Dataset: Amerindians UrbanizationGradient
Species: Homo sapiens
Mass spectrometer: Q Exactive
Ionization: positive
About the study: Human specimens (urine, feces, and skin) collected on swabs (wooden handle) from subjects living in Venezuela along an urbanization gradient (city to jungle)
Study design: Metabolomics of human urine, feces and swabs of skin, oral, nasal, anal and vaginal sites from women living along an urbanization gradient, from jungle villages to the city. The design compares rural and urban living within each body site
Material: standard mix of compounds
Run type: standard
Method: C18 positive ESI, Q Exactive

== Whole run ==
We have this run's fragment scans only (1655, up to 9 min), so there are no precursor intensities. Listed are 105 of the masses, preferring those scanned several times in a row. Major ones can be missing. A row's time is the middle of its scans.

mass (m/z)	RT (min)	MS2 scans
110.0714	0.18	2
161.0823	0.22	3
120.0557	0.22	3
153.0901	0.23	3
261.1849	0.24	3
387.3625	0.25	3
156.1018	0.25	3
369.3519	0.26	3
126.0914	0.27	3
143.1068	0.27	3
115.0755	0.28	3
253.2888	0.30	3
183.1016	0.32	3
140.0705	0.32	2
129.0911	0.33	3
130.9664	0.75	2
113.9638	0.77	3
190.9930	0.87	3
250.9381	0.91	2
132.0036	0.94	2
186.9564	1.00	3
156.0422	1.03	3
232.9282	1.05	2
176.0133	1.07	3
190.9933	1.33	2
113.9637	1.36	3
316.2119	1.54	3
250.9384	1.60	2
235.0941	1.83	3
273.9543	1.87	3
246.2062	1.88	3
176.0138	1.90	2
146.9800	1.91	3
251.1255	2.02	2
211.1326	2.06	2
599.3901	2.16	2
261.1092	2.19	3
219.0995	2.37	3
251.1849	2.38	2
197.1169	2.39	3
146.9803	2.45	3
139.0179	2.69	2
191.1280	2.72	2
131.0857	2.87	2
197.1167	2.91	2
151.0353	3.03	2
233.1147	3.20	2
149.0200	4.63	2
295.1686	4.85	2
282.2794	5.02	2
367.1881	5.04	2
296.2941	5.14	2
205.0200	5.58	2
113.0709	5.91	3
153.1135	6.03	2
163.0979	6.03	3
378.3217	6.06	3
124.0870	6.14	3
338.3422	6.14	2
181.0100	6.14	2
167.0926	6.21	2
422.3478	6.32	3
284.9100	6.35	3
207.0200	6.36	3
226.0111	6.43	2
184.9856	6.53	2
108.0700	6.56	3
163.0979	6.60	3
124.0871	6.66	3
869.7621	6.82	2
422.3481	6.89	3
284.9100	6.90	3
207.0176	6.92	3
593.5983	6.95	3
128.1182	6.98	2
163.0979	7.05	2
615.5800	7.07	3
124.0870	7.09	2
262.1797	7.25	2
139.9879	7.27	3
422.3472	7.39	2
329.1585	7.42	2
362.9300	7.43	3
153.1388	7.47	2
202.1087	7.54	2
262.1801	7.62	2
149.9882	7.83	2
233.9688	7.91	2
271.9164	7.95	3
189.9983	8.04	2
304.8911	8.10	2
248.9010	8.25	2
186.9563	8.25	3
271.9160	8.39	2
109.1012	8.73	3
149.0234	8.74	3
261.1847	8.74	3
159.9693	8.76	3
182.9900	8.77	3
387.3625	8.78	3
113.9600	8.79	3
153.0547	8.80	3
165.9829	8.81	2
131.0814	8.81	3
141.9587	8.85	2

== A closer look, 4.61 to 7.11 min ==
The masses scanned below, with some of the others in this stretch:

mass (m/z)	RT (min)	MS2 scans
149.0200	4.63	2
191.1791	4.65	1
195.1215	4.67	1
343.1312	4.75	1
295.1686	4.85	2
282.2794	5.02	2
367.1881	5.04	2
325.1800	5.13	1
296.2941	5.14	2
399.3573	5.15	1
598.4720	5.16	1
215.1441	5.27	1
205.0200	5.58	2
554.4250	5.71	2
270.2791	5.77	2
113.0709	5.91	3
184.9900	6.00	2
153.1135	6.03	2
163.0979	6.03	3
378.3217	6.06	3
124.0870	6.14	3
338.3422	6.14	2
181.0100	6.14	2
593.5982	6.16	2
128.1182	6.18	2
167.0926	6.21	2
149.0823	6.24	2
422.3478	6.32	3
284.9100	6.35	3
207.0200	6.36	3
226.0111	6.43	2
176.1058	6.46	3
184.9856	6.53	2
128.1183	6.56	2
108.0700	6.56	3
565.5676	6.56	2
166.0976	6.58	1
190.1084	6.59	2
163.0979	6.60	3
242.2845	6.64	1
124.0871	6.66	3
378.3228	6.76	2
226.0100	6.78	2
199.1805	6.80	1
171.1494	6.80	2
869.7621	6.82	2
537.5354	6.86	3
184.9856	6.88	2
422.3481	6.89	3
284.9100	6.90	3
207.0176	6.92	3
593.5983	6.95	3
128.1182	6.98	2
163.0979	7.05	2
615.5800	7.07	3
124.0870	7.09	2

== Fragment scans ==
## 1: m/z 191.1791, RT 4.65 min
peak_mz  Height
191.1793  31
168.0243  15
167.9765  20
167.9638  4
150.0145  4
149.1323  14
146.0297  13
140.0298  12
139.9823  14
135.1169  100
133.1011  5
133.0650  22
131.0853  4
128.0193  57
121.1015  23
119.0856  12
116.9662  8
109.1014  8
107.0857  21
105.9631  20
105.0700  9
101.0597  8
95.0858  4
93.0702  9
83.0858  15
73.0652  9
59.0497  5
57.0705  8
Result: Tentative composition C14H23+. Estimated probability 0.81.
Fragment ions: 57.0705 C4H9+ loss of C10H14; 83.0858 C6H11+ loss of C8H12; 93.0702 C7H9+ loss of C7H14; 95.0858 C7H11+ loss of C7H12; 105.0700 C8H9+ loss of C6H14; 107.0857 C8H11+ loss of C6H12; 109.1014 C8H13+ loss of C6H10; 119.0856 C9H11+ loss of C5H12; 121.1015 C9H13+ loss of C5H10; 133.1011 C10H13+ loss of C4H10; 135.1169 C10H15+ loss of C4H8; 149.1323 C11H17+ loss of C3H6; 191.1793 precursor

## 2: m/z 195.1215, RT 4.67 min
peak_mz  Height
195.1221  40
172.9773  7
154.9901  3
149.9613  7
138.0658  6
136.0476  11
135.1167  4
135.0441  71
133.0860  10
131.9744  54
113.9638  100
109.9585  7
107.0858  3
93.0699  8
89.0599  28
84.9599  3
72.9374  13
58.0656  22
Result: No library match. No formula scored well. By mass alone: 133.0860 C6H13O3+, 93.0699 C7H9+, 89.0599 C4H9O2+, 58.0656 C3H8N+.

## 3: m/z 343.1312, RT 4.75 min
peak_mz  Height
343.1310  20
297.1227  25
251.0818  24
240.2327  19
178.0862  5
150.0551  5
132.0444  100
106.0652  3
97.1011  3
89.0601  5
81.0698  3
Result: Tentative composition C18H24KO4+. This ion alone may not settle the call. Some main peaks are unassigned, so the spectrum may be mixed.

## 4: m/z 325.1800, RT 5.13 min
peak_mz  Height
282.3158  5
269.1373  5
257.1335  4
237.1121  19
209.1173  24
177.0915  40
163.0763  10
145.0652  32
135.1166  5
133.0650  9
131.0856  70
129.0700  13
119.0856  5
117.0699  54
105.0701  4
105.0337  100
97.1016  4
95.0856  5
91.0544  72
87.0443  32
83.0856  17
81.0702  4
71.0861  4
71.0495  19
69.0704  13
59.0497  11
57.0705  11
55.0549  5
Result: Composition C21H25O3+; not identified further. Estimated probability 0.99.
Fragment ions: 55.0549 C4H7+; 57.0705 C4H9+; 59.0497 C3H7O+; 69.0704 C5H9+; 71.0495 C4H7O+; 71.0861 C5H11+; 83.0856 C6H11+; 87.0443 C4H7O2+; 91.0544 C7H7+; 95.0856 C7H11+; 97.1016 C7H13+; 105.0337 C7H5O+; 117.0699 C9H9+; 119.0856 C9H11+; 129.0700 C10H9+ loss of C11H16O3; 131.0856 C10H11+ loss of C11H14O3; 133.0650 C9H9O+ loss of C12H16O2; 135.1166 C10H15+ loss of C11H10O3; 145.0652 C10H9O+ loss of C11H16O2; 163.0763 C10H11O2+ loss of C11H14O; 177.0915 C11H13O2+ loss of C10H12O; 209.1173 C12H17O3+ loss of C9H8

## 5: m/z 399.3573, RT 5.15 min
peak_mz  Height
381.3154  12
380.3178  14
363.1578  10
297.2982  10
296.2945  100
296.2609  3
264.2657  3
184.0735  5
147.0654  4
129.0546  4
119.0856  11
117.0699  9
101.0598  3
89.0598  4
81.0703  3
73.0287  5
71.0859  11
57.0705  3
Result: Composition C23H47N2O3+; not identified further. Estimated probability 0.93. Likely class: Carboxylic acids and derivatives.
Fragment ions: 71.0859 C5H11+; 73.0287 C3H5O2+; 117.0699 C9H9+; 119.0856 C9H11+; 129.0546 C6H9O3+; 296.2945 C19H38NO+ loss of C4H9NO2
Candidates for C23H46N2O3 [M+H]+, with the chance of each: pendecamaine, CCCCCCCCCCCCCCCC(=O)NCCC[N+](C)(C)CC(=O)[O-], p=0.42; other, p=0.58

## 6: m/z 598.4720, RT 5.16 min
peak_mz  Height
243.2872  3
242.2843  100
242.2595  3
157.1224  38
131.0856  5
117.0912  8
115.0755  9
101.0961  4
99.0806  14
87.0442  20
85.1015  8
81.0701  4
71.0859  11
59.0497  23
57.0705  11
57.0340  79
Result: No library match. No formula scored well. By mass alone: 157.1224 C9H17O2+, 117.0912 C6H13O2+, 115.0755 C6H11O2+, 99.0806 C6H11O+, 87.0442 C4H7O2+, 85.1015 C6H13+, 71.0859 C5H11+, 59.0497 C3H7O+, 57.0705 C4H9+, 57.0340 C3H5O+.

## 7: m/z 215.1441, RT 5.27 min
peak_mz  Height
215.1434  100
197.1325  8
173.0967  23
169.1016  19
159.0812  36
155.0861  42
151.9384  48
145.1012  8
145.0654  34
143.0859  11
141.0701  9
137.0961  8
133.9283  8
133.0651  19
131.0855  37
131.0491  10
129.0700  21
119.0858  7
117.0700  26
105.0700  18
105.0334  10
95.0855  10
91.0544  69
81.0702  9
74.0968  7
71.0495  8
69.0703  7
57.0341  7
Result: Composition C15H19O+; not identified further. Estimated probability 0.98.
Fragment ions: 57.0341 C3H5O+ loss of C12H14; 69.0703 C5H9+ loss of C10H10O; 71.0495 C4H7O+ loss of C11H12; 81.0702 C6H9+ loss of C9H10O; 91.0544 C7H7+ loss of C8H12O; 95.0855 C7H11+ loss of C8H8O; 105.0334 C7H5O+ loss of C8H14; 105.0700 C8H9+ loss of C7H10O; 117.0700 C9H9+ loss of C6H10O; 119.0858 C9H11+ loss of C6H8O; 129.0700 C10H9+ loss of C5H10O; 131.0491 C9H7O+ loss of C6H12; 131.0855 C10H11+ loss of C5H8O; 133.0651 C9H9O+ loss of C6H10; 137.0961 C9H13O+ loss of C6H6; 141.0701 C11H9+ loss of C4H10O; 143.0859 C11H11+ loss of C4H8O; 145.0654 C10H9O+ loss of C5H10; 145.1012 C11H13+ loss of C4H6O; 155.0861 C12H11+ loss of C3H8O; 159.0812 C11H11O+ loss of C4H8; 169.1016 C13H13+ loss of C2H6O; 173.0967 C12H13O+ loss of C3H6; 197.1325 C15H17+ loss of H2O; 215.1434 precursor

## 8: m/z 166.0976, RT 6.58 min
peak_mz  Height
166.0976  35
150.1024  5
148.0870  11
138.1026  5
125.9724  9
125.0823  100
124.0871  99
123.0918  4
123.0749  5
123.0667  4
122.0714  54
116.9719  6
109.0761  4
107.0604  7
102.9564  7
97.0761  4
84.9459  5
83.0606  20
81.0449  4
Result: Likely formula C8H11N3O ([M+H]+, ion C8H12N3O+). Estimated probability 0.86.
Fragment ions: 83.0606 C4H7N2+ loss of C4H5NO; 107.0604 C6H7N2+ loss of C2H5NO; 109.0761 C6H9N2+ loss of C2H3NO; 122.0714 C6H8N3+ loss of C2H4O; 124.0871 C6H10N3+ loss of C2H2O; 138.1026 C7H12N3+ loss of CO; 148.0870 C8H10N3+ loss of H2O; 166.0976 precursor
Candidates for C8H11N3O [M+H]+, with the chance of each: N-[(2-methylpyrimidin-4-yl)methyl]acetamide, CC(=O)NCc1ccnc(C)n1, p=0.05; CC(=O)Cc1cnc(C)nc1N (in silico), p=0.05; Cc1ncc(CCC=O)c(N)n1 (in silico), p=0.03; other, p=0.87

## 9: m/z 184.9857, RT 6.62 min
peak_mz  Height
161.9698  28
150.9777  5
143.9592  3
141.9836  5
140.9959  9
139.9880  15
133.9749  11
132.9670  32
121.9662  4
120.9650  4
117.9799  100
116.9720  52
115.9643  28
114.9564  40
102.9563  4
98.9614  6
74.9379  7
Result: Likely inorganic or metal-containing ion. Estimated probability 0.80.

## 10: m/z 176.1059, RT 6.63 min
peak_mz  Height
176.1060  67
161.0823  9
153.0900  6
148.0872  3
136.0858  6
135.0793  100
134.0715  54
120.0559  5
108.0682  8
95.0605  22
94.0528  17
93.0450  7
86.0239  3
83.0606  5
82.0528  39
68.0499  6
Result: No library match. No formula scored well. By mass alone: 161.0823 C8H9N4+, 134.0715 C7H8N3+, 120.0559 C6H6N3+, 68.0499 C4H6N+.

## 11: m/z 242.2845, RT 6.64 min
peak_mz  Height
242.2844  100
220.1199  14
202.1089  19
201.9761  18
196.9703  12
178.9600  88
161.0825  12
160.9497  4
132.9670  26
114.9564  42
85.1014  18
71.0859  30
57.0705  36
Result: Composition C16H36N+; not identified further. Possibly formed in the source. Some main peaks are unassigned, so the spectrum may be mixed.

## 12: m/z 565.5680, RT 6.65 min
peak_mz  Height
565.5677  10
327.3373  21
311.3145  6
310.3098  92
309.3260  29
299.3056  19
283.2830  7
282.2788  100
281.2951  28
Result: Likely N-[2-(hexadecanoylamino)ethyl]octadecanamide, CCCCCCCCCCCCCCCCCC(=O)NCCNC(=O)CCCCCCCCCCCCCCC or a close isomer (C36H72N2O2, [M+H]+). Estimated probability 0.73. Likely class: Fatty Acyls.
Fragment ions: 281.2951 C18H37N2+; 282.2788 C18H36NO+; 299.3056 C18H39N2O+; 309.3260 C20H41N2+; 310.3098 C20H40NO+; 327.3373 C20H43N2O+; 565.5677 precursor

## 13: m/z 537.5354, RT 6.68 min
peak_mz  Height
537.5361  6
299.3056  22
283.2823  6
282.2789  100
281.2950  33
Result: Tentatively N-[2-(hexadecanoylamino)ethyl]hexadecanamide, CCCCCCCCCCCCCCCC(=O)NCCNC(=O)CCCCCCCCCCCCCCC or a related isomer (C34H68N2O2, [M+H]+). Estimated probability 0.68. Likely class: Fatty Acyls.
Fragment ions: 281.2950 C18H37N2+; 282.2789 C18H36NO+; 299.3056 C18H39N2O+; 537.5361 precursor

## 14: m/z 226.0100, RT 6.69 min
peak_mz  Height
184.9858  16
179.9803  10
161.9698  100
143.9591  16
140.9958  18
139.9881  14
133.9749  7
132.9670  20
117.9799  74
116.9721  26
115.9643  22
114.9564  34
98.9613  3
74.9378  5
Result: Likely inorganic or metal-containing ion. Estimated probability 0.80.

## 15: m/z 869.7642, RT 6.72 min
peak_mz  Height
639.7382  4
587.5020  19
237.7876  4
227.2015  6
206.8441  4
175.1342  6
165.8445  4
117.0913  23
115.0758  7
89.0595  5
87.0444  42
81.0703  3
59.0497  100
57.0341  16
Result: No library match. No formula scored well. By mass alone: 117.0913 C6H13O2+, 115.0758 C6H11O2+, 87.0444 C4H7O2+, 59.0497 C3H7O+, 57.0341 C3H5O+.

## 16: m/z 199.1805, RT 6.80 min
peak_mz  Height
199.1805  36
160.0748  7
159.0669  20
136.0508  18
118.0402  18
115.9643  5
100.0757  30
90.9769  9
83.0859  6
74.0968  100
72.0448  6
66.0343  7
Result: Likely formula C11H22N2O ([M+H]+, ion C11H23N2O+). Estimated probability 0.97. Likely class: Organic carbonic acids and derivatives.
Fragment ions: 66.0343 C4H4N+; 72.0448 C3H6NO+ loss of C8H17N; 74.0968 C4H12N+ loss of C7H11NO; 83.0859 C6H11+ loss of C5H12N2O; 100.0757 C5H10NO+ loss of C6H13N; 199.1805 precursor
Candidates for C11H22N2O [M+H]+, with the chance of each: 3-cyclohexyl-1,1-diethylurea, CCN(CC)C(=O)NC1CCCCC1, p=0.42; 3-(cyclopentylmethyl)-1,1-diethylurea, CCN(CC)C(=O)NCC1CCCC1, p=0.05; other, p=0.53

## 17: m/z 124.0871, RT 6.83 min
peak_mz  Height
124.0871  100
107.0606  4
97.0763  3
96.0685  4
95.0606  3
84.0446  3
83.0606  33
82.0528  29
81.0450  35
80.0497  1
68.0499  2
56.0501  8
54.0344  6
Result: Composition C6H10N3+; not identified further. Estimated probability 1.00.
Fragment ions: 54.0344 C3H4N+ loss of C3H6N2; 56.0501 C3H6N+ loss of C3H4N2; 68.0499 C4H6N+ loss of C2H4N2; 81.0450 C4H5N2+ loss of C2H5N; 83.0606 C4H7N2+ loss of C2H3N; 95.0606 C5H7N2+ loss of CH3N; 97.0763 C5H9N2+ loss of HCN; 107.0606 C6H7N2+ loss of NH3; 124.0871 precursor

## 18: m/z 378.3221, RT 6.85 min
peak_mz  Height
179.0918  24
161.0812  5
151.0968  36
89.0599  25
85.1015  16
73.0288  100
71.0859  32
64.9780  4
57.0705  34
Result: Likely formula C20H40O5 ([M+NH4]+, ion C20H44NO5+). Estimated probability 0.97.
Fragment ions: 57.0705 C4H9+; 71.0859 C5H11+; 73.0288 C3H5O2+; 85.1015 C6H13+; 151.0968 C6H15O4+; 161.0812 C7H13O4+; 179.0918 C7H15O5+ loss of C13H29N
Candidates for C20H40O5 [M+NH4]+, with the chance of each: CCCCCCCCCCCCCOCCOCCOCCOC=O (in silico), p=0.17; other, p=0.83

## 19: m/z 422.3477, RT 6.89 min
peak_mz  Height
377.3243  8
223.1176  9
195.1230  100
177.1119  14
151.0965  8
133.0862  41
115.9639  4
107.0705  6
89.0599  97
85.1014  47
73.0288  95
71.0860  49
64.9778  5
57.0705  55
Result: Likely formula C22H44O6 ([M+NH4]+, ion C22H48NO6+). Estimated probability 0.94. Likely class: Carboxylic acids and derivatives.
Fragment ions: 57.0705 C4H9+; 71.0860 C5H11+; 73.0288 C3H5O2+; 85.1014 C6H13+; 107.0705 C4H11O3+; 151.0965 C6H15O4+; 195.1230 C8H19O5+; 223.1176 C9H19O6+ loss of C13H29N
Candidates for C22H44O6 [M+NH4]+, with the chance of each: CCCCCCCCCCCCCOCCOCCOCCOCCOC=O (in silico), p=0.20; other, p=0.80

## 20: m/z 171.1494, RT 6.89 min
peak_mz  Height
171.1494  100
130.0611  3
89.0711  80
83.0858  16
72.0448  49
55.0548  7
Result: Likely formula C9H18N2O ([M+H]+, ion C9H19N2O+). Estimated probability 0.91.
Fragment ions: 55.0548 C4H7+ loss of C5H12N2O; 72.0448 C3H6NO+ loss of C6H13N; 83.0858 C6H11+ loss of C3H8N2O; 89.0711 C3H9N2O+ loss of C6H10; 171.1494 precursor
Candidates for C9H18N2O [M+H]+, with the chance of each: 3-Cyclohexyl-1,1-dimethylurea, CN(C)C(=O)NC1CCCCC1, p=0.28; other, p=0.72

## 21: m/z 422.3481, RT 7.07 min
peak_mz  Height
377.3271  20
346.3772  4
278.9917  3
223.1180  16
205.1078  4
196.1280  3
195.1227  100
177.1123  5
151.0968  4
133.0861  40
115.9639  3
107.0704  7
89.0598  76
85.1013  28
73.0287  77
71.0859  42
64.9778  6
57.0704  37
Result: Likely formula C22H44O6 ([M+NH4]+, ion C22H48NO6+). Estimated probability 0.94. Likely class: Carboxylic acids and derivatives.
Fragment ions: 57.0704 C4H9+; 71.0859 C5H11+; 73.0287 C3H5O2+; 85.1013 C6H13+; 107.0704 C4H11O3+; 151.0968 C6H15O4+; 195.1227 C8H19O5+; 205.1078 C9H17O5+; 223.1180 C9H19O6+ loss of C13H29N; 377.3271 C21H45O5+ loss of CH3NO
Candidates for C22H44O6 [M+NH4]+, with the chance of each: CCCCCCCCCCCCCOCCOCCOCCOCCOC=O (in silico), p=0.20; other, p=0.80

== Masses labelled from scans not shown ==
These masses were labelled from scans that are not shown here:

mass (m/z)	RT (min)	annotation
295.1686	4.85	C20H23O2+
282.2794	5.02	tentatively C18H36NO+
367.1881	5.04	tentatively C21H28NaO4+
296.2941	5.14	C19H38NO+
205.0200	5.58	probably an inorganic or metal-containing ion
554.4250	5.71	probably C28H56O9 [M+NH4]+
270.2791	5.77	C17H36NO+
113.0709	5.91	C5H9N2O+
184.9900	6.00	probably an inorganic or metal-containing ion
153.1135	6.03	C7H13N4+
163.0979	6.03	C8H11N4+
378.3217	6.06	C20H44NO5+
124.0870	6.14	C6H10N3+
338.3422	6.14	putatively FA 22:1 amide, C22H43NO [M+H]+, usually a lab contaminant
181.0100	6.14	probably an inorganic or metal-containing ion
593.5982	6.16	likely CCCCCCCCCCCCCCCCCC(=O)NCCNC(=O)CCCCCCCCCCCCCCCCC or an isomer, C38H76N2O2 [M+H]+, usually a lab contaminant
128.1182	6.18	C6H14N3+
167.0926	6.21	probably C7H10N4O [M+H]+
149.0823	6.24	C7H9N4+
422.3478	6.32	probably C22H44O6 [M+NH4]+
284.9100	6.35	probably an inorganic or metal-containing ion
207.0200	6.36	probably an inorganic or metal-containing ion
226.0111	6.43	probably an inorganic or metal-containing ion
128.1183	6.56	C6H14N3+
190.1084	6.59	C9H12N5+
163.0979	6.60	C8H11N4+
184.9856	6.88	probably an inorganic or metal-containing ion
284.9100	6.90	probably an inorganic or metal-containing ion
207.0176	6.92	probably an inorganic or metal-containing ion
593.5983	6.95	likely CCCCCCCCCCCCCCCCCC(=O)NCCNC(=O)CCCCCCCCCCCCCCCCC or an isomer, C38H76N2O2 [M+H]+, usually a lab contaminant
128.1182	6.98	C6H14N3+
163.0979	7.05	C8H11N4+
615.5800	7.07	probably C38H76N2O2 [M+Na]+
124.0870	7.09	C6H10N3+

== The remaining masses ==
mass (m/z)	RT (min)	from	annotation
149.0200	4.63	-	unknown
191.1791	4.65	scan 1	tentatively C14H23+
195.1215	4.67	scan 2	unknown
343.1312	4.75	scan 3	tentatively C18H24KO4+ (the spectrum may be mixed)
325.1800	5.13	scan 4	C21H25O3+
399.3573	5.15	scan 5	C23H47N2O3+
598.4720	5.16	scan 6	unknown
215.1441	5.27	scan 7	C15H19O+
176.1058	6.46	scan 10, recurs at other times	unknown (perhaps background, or a peak's tail)
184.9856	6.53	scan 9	probably an inorganic or metal-containing ion
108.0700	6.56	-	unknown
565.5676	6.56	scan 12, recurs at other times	likely N-[2-(hexadecanoylamino)ethyl]octadecanamide or an isomer, C36H72N2O2 [M+H]+, usually a lab contaminant (perhaps background, or a peak's tail)
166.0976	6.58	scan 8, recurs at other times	probably C8H11N3O [M+H]+ (perhaps background, or a peak's tail)
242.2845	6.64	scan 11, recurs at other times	probably C16H36N+ (the spectrum may be mixed) (perhaps background, or a peak's tail)
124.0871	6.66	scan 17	C6H10N3+
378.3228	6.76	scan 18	probably C20H40O5 [M+NH4]+
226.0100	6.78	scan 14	probably an inorganic or metal-containing ion
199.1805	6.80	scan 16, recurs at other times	probably C11H22N2O [M+H]+ (perhaps background, or a peak's tail)
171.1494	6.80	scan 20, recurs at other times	probably C9H18N2O [M+H]+ (perhaps background, or a peak's tail)
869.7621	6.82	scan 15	unknown
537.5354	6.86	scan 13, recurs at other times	tentatively N-[2-(hexadecanoylamino)ethyl]hexadecanamide or an isomer, C34H68N2O2 [M+H]+, usually a lab contaminant (perhaps background, or a peak's tail)
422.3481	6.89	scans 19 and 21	probably C22H44O6 [M+NH4]+